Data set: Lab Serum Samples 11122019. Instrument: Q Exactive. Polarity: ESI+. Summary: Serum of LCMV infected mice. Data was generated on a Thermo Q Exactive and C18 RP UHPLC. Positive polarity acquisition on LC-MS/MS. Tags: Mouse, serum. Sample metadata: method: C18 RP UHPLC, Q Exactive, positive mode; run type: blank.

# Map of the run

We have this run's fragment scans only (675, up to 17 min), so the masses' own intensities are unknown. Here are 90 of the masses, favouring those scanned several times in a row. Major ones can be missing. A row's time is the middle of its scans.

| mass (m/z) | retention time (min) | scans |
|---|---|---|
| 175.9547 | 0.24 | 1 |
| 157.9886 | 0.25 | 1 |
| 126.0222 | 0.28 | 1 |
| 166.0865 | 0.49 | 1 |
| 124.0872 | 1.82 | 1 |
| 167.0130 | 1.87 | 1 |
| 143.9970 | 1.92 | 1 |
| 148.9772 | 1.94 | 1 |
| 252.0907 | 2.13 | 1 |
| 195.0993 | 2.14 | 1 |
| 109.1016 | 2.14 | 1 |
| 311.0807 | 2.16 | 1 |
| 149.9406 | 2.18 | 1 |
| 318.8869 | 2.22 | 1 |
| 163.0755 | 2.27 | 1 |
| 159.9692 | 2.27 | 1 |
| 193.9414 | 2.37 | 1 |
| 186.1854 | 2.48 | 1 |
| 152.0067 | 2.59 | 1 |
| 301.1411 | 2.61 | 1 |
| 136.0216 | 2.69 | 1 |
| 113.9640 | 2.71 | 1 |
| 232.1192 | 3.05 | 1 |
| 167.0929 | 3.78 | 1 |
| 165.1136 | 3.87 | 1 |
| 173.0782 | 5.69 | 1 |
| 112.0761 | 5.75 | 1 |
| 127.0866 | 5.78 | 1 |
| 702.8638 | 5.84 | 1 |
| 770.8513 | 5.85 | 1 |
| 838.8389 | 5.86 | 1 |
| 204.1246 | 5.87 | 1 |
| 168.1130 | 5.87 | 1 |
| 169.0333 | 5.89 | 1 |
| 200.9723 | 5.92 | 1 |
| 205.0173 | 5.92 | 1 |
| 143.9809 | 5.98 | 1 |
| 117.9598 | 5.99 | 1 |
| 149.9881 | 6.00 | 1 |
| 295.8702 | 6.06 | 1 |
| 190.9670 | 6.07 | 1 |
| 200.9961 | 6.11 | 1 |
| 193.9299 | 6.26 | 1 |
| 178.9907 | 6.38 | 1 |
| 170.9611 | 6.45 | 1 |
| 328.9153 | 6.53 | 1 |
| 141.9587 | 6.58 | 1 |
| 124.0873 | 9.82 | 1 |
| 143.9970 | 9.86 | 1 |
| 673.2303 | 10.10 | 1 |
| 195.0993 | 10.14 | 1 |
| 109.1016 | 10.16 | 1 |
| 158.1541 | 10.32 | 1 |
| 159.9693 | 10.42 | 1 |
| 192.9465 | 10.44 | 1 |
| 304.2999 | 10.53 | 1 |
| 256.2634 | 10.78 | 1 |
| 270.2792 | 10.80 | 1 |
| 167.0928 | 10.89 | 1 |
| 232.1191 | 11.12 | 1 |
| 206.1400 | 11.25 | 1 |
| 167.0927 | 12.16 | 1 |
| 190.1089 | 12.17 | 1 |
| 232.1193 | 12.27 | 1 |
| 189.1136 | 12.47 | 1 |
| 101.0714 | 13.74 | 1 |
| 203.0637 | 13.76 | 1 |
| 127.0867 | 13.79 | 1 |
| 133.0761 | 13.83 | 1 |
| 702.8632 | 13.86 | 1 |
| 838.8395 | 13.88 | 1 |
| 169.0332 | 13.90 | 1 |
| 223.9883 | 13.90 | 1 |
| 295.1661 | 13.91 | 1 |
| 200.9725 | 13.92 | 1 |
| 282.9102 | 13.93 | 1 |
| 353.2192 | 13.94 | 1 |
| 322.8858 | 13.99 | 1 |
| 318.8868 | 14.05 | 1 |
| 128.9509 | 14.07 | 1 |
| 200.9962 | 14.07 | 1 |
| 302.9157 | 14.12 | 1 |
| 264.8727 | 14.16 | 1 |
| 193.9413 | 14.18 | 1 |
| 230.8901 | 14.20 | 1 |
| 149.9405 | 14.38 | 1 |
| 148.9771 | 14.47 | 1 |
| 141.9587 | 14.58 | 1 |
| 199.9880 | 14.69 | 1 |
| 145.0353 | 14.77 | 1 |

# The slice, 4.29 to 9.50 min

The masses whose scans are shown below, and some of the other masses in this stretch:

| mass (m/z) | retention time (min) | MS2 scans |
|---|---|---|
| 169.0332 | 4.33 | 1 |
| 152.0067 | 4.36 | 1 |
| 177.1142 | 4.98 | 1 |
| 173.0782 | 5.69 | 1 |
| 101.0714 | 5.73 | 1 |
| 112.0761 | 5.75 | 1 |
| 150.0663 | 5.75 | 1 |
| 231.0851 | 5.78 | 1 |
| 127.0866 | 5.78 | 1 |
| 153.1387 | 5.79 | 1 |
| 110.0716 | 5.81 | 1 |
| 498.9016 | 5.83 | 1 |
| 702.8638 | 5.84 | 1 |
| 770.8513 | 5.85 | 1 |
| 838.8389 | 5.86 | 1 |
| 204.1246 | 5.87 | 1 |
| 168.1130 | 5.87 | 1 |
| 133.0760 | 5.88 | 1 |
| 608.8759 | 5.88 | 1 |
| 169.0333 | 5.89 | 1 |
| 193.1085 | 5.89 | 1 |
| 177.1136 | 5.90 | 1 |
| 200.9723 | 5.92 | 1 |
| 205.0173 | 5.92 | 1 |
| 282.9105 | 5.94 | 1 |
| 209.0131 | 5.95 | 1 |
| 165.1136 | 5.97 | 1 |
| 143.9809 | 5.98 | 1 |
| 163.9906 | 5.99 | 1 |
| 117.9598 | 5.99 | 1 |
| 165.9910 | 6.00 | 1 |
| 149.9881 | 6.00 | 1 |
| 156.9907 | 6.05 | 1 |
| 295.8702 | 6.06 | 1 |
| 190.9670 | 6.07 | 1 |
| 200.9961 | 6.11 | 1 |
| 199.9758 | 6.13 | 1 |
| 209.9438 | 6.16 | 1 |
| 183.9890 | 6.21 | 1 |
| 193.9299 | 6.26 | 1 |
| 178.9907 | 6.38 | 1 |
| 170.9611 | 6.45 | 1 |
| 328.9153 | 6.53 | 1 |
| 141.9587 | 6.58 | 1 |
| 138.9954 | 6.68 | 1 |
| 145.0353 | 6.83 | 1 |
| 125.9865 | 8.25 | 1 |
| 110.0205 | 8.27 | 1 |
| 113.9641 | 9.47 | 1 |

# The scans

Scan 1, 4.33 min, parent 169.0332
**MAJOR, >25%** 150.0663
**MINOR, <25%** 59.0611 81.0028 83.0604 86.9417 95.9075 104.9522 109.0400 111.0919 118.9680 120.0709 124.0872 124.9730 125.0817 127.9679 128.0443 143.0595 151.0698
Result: No formula scored well. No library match.

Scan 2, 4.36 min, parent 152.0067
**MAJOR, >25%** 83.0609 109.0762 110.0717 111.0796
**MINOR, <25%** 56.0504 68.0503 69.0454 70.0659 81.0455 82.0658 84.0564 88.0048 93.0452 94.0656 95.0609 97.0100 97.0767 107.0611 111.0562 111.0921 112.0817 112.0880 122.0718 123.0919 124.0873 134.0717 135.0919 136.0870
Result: No formula scored well. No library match.

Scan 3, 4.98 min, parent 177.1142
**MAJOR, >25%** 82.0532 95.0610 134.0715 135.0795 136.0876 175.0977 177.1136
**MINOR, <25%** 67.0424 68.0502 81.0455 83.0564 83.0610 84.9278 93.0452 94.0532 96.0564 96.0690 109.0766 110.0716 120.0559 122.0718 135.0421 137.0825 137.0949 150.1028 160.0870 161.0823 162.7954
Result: Best ion formula, uncertain: C9H13N4+. This scan alone may not settle the call. Estimated probability 0.66.
Peak formulas, by exact mass:
177.1136 = precursor
161.0823 = C8H9N4+ loss of CH4
160.0870 = C9H10N3+ loss of NH3
150.1028 = C8H12N3+ loss of HCN
137.0949 = C7H11N3+•
136.0876 = C7H10N3+ loss of C2H3N
135.0795 = C7H9N3+•
134.0715 = C7H8N3+ loss of C2H5N
122.0718 = C6H8N3+ loss of C3H5N
120.0559 = C6H6N3+ loss of C3H7N
110.0716 = C5H8N3+ loss of C4H5N
109.0766 = C6H9N2+ loss of C3H4N2
95.0610 = C5H7N2+ loss of C4H6N2
94.0532 = C5H6N2+•
93.0452 = C5H5N2+ loss of C4H8N2
83.0610 = C4H7N2+ loss of C5H6N2
81.0455 = C4H5N2+ loss of C5H8N2
68.0502 = C4H6N+ loss of C5H7N3

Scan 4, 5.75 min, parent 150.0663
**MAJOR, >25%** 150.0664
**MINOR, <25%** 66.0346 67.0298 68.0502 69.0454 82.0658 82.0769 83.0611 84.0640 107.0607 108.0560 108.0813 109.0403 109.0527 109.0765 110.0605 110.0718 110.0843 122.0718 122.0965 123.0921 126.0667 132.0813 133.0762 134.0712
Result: Best ion formula, uncertain: C7H8N3O+.

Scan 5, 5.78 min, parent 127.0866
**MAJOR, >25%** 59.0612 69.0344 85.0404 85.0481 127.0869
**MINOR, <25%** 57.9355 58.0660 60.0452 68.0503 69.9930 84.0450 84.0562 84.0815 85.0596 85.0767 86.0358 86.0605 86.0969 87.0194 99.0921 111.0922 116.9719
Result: Ion C6H11N2O+, likely [M+H]+ of C6H10N2O; structure open. Estimated probability 0.89.
Peak formulas, by exact mass:
127.0869 = precursor
99.0921 = C5H11N2+ loss of CO
86.0605 = C4H8NO+ loss of C2H3N
85.0767 = C4H9N2+ loss of C2H2O
85.0404 = C3H5N2O+ loss of C3H6
84.0815 = C5H10N+ loss of HNCO
84.0450 = C4H6NO+ loss of C2H5N
69.0344 = C4H5O+ loss of C2H6N2
68.0503 = C4H6N+ loss of C2H5NO
60.0452 = C2H6NO+ loss of C4H5N
59.0612 = C2H7N2+ loss of C4H4O
58.0660 = C3H8N+ loss of C3H3NO
Structure candidates for C6H10N2O [M+H]+, most likely first:
2,4-dimethyl-4,5-dihydro-1H-pyrimidin-6-one, CC1=NC(C)CC(=O)N1: 26%
2-methyl-1,4,5,6-tetrahydro-1,3-diazepin-7-one, CC1=NCCCC(=O)N1: 6%
none of these: 68%

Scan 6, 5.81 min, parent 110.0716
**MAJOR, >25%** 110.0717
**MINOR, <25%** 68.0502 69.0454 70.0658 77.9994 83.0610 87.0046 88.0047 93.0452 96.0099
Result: The ion is C5H8N3+. Estimated probability 1.00.
Peak formulas, by exact mass:
110.0717 = precursor
93.0452 = C5H5N2+ loss of NH3
83.0610 = C4H7N2+ loss of HCN
70.0658 = C4H8N+ loss of CN2
69.0454 = C3H5N2+ loss of C2H3N
68.0502 = C4H6N+ loss of CH2N2

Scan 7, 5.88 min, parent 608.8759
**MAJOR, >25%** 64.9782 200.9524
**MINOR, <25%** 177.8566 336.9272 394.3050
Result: Likely inorganic or metal-containing ion. Estimated probability 0.80.

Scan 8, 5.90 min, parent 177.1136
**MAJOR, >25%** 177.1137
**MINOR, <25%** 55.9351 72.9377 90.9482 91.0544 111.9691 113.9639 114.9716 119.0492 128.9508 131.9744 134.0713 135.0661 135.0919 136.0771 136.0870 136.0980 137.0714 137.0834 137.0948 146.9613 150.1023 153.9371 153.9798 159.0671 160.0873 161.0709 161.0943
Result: Best ion formula, uncertain: C9H13N4+.

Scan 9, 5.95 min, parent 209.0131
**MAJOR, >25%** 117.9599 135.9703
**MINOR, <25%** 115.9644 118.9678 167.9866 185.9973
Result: Likely inorganic or metal-containing ion. Estimated probability 0.80.

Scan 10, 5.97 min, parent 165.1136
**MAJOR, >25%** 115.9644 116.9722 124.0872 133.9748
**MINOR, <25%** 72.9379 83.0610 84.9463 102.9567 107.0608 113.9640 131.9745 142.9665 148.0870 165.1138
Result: Best ion formula, uncertain: C8H13N4+. This scan alone may not settle the call. Much of the strong signal is not assigned to this ion.

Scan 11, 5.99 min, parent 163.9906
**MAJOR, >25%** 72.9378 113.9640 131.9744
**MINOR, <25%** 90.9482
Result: Likely inorganic or metal-containing ion. Estimated probability 0.80.

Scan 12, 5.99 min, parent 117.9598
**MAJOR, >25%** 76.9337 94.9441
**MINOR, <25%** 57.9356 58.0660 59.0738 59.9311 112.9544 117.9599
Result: Likely inorganic or metal-containing ion. Estimated probability 0.80.

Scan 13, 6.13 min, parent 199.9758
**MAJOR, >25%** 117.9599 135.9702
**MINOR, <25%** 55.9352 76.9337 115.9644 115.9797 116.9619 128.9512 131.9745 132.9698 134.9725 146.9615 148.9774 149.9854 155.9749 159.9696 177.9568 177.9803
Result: Likely inorganic or metal-containing ion. Estimated probability 0.80.

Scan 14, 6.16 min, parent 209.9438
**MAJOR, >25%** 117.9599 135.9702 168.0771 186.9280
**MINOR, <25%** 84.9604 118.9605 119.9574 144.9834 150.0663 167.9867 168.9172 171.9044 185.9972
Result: Likely inorganic or metal-containing ion. Estimated probability 0.65.

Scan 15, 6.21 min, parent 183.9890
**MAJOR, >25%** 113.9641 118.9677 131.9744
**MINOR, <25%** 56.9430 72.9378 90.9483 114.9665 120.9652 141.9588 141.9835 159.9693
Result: Likely inorganic or metal-containing ion. Estimated probability 0.80.

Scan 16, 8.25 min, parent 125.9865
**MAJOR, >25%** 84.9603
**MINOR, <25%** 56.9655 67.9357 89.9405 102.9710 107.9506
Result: Reads as calcium adduct ion (CaC3H4NO2+). Estimated probability 0.65.

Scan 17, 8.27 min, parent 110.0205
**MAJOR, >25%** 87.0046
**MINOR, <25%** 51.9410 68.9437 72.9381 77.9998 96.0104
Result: Likely inorganic or metal-containing ion. This scan alone may not settle the call. Estimated probability 0.90.

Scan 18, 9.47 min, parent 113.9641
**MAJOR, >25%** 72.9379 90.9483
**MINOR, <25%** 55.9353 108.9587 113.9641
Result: Reads as iron adduct ion (FeC2H4NO+). Estimated probability 0.97.

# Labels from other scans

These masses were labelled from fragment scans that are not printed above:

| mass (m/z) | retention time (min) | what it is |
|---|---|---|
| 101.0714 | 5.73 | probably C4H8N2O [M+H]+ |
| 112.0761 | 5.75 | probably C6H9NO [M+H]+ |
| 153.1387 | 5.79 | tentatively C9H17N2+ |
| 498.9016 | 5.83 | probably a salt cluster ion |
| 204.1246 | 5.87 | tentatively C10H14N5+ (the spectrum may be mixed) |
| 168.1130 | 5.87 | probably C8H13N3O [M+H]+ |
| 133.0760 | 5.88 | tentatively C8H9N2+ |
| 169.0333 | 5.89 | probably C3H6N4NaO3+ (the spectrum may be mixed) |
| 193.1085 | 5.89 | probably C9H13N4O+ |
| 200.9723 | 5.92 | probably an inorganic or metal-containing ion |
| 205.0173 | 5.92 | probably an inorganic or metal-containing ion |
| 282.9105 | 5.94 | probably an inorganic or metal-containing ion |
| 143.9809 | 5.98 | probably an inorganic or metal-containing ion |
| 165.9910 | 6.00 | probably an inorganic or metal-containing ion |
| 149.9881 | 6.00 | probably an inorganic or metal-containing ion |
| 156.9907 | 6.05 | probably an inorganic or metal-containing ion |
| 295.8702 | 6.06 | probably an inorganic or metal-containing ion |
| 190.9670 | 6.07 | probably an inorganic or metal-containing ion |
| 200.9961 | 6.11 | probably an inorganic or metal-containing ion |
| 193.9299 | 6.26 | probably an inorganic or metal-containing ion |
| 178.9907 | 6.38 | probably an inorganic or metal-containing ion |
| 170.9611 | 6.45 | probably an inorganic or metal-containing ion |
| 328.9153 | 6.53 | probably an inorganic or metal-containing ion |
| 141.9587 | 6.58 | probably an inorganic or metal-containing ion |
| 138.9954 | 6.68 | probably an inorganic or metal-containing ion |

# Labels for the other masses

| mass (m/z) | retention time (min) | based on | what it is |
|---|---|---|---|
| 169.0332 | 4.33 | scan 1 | unknown |
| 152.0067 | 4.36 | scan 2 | unknown |
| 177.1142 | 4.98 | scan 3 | tentatively C9H13N4+ |
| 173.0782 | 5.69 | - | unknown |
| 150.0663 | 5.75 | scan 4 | tentatively C7H8N3O+ |
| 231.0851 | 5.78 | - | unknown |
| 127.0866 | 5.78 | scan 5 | probably C6H10N2O [M+H]+ |
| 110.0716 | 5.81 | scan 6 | C5H8N3+ |
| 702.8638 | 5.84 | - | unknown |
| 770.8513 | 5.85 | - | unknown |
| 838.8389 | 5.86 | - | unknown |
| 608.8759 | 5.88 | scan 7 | probably an inorganic or metal-containing ion |
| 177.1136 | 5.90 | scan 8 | tentatively C9H13N4+ |
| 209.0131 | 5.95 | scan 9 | probably an inorganic or metal-containing ion |
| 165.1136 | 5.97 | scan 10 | tentatively C8H13N4+ (the spectrum may be mixed) |
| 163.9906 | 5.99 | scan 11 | probably an inorganic or metal-containing ion |
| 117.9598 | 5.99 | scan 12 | probably an inorganic or metal-containing ion |
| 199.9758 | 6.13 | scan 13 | probably an inorganic or metal-containing ion |
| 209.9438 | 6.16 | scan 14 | probably an inorganic or metal-containing ion |
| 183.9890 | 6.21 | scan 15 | probably an inorganic or metal-containing ion |
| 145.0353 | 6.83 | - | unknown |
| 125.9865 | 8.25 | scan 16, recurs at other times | probably a calcium adduct ion (perhaps background, or a peak's tail) |
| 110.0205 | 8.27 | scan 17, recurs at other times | probably an inorganic or metal-containing ion (perhaps background, or a peak's tail) |
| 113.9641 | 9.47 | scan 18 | probably an iron adduct ion |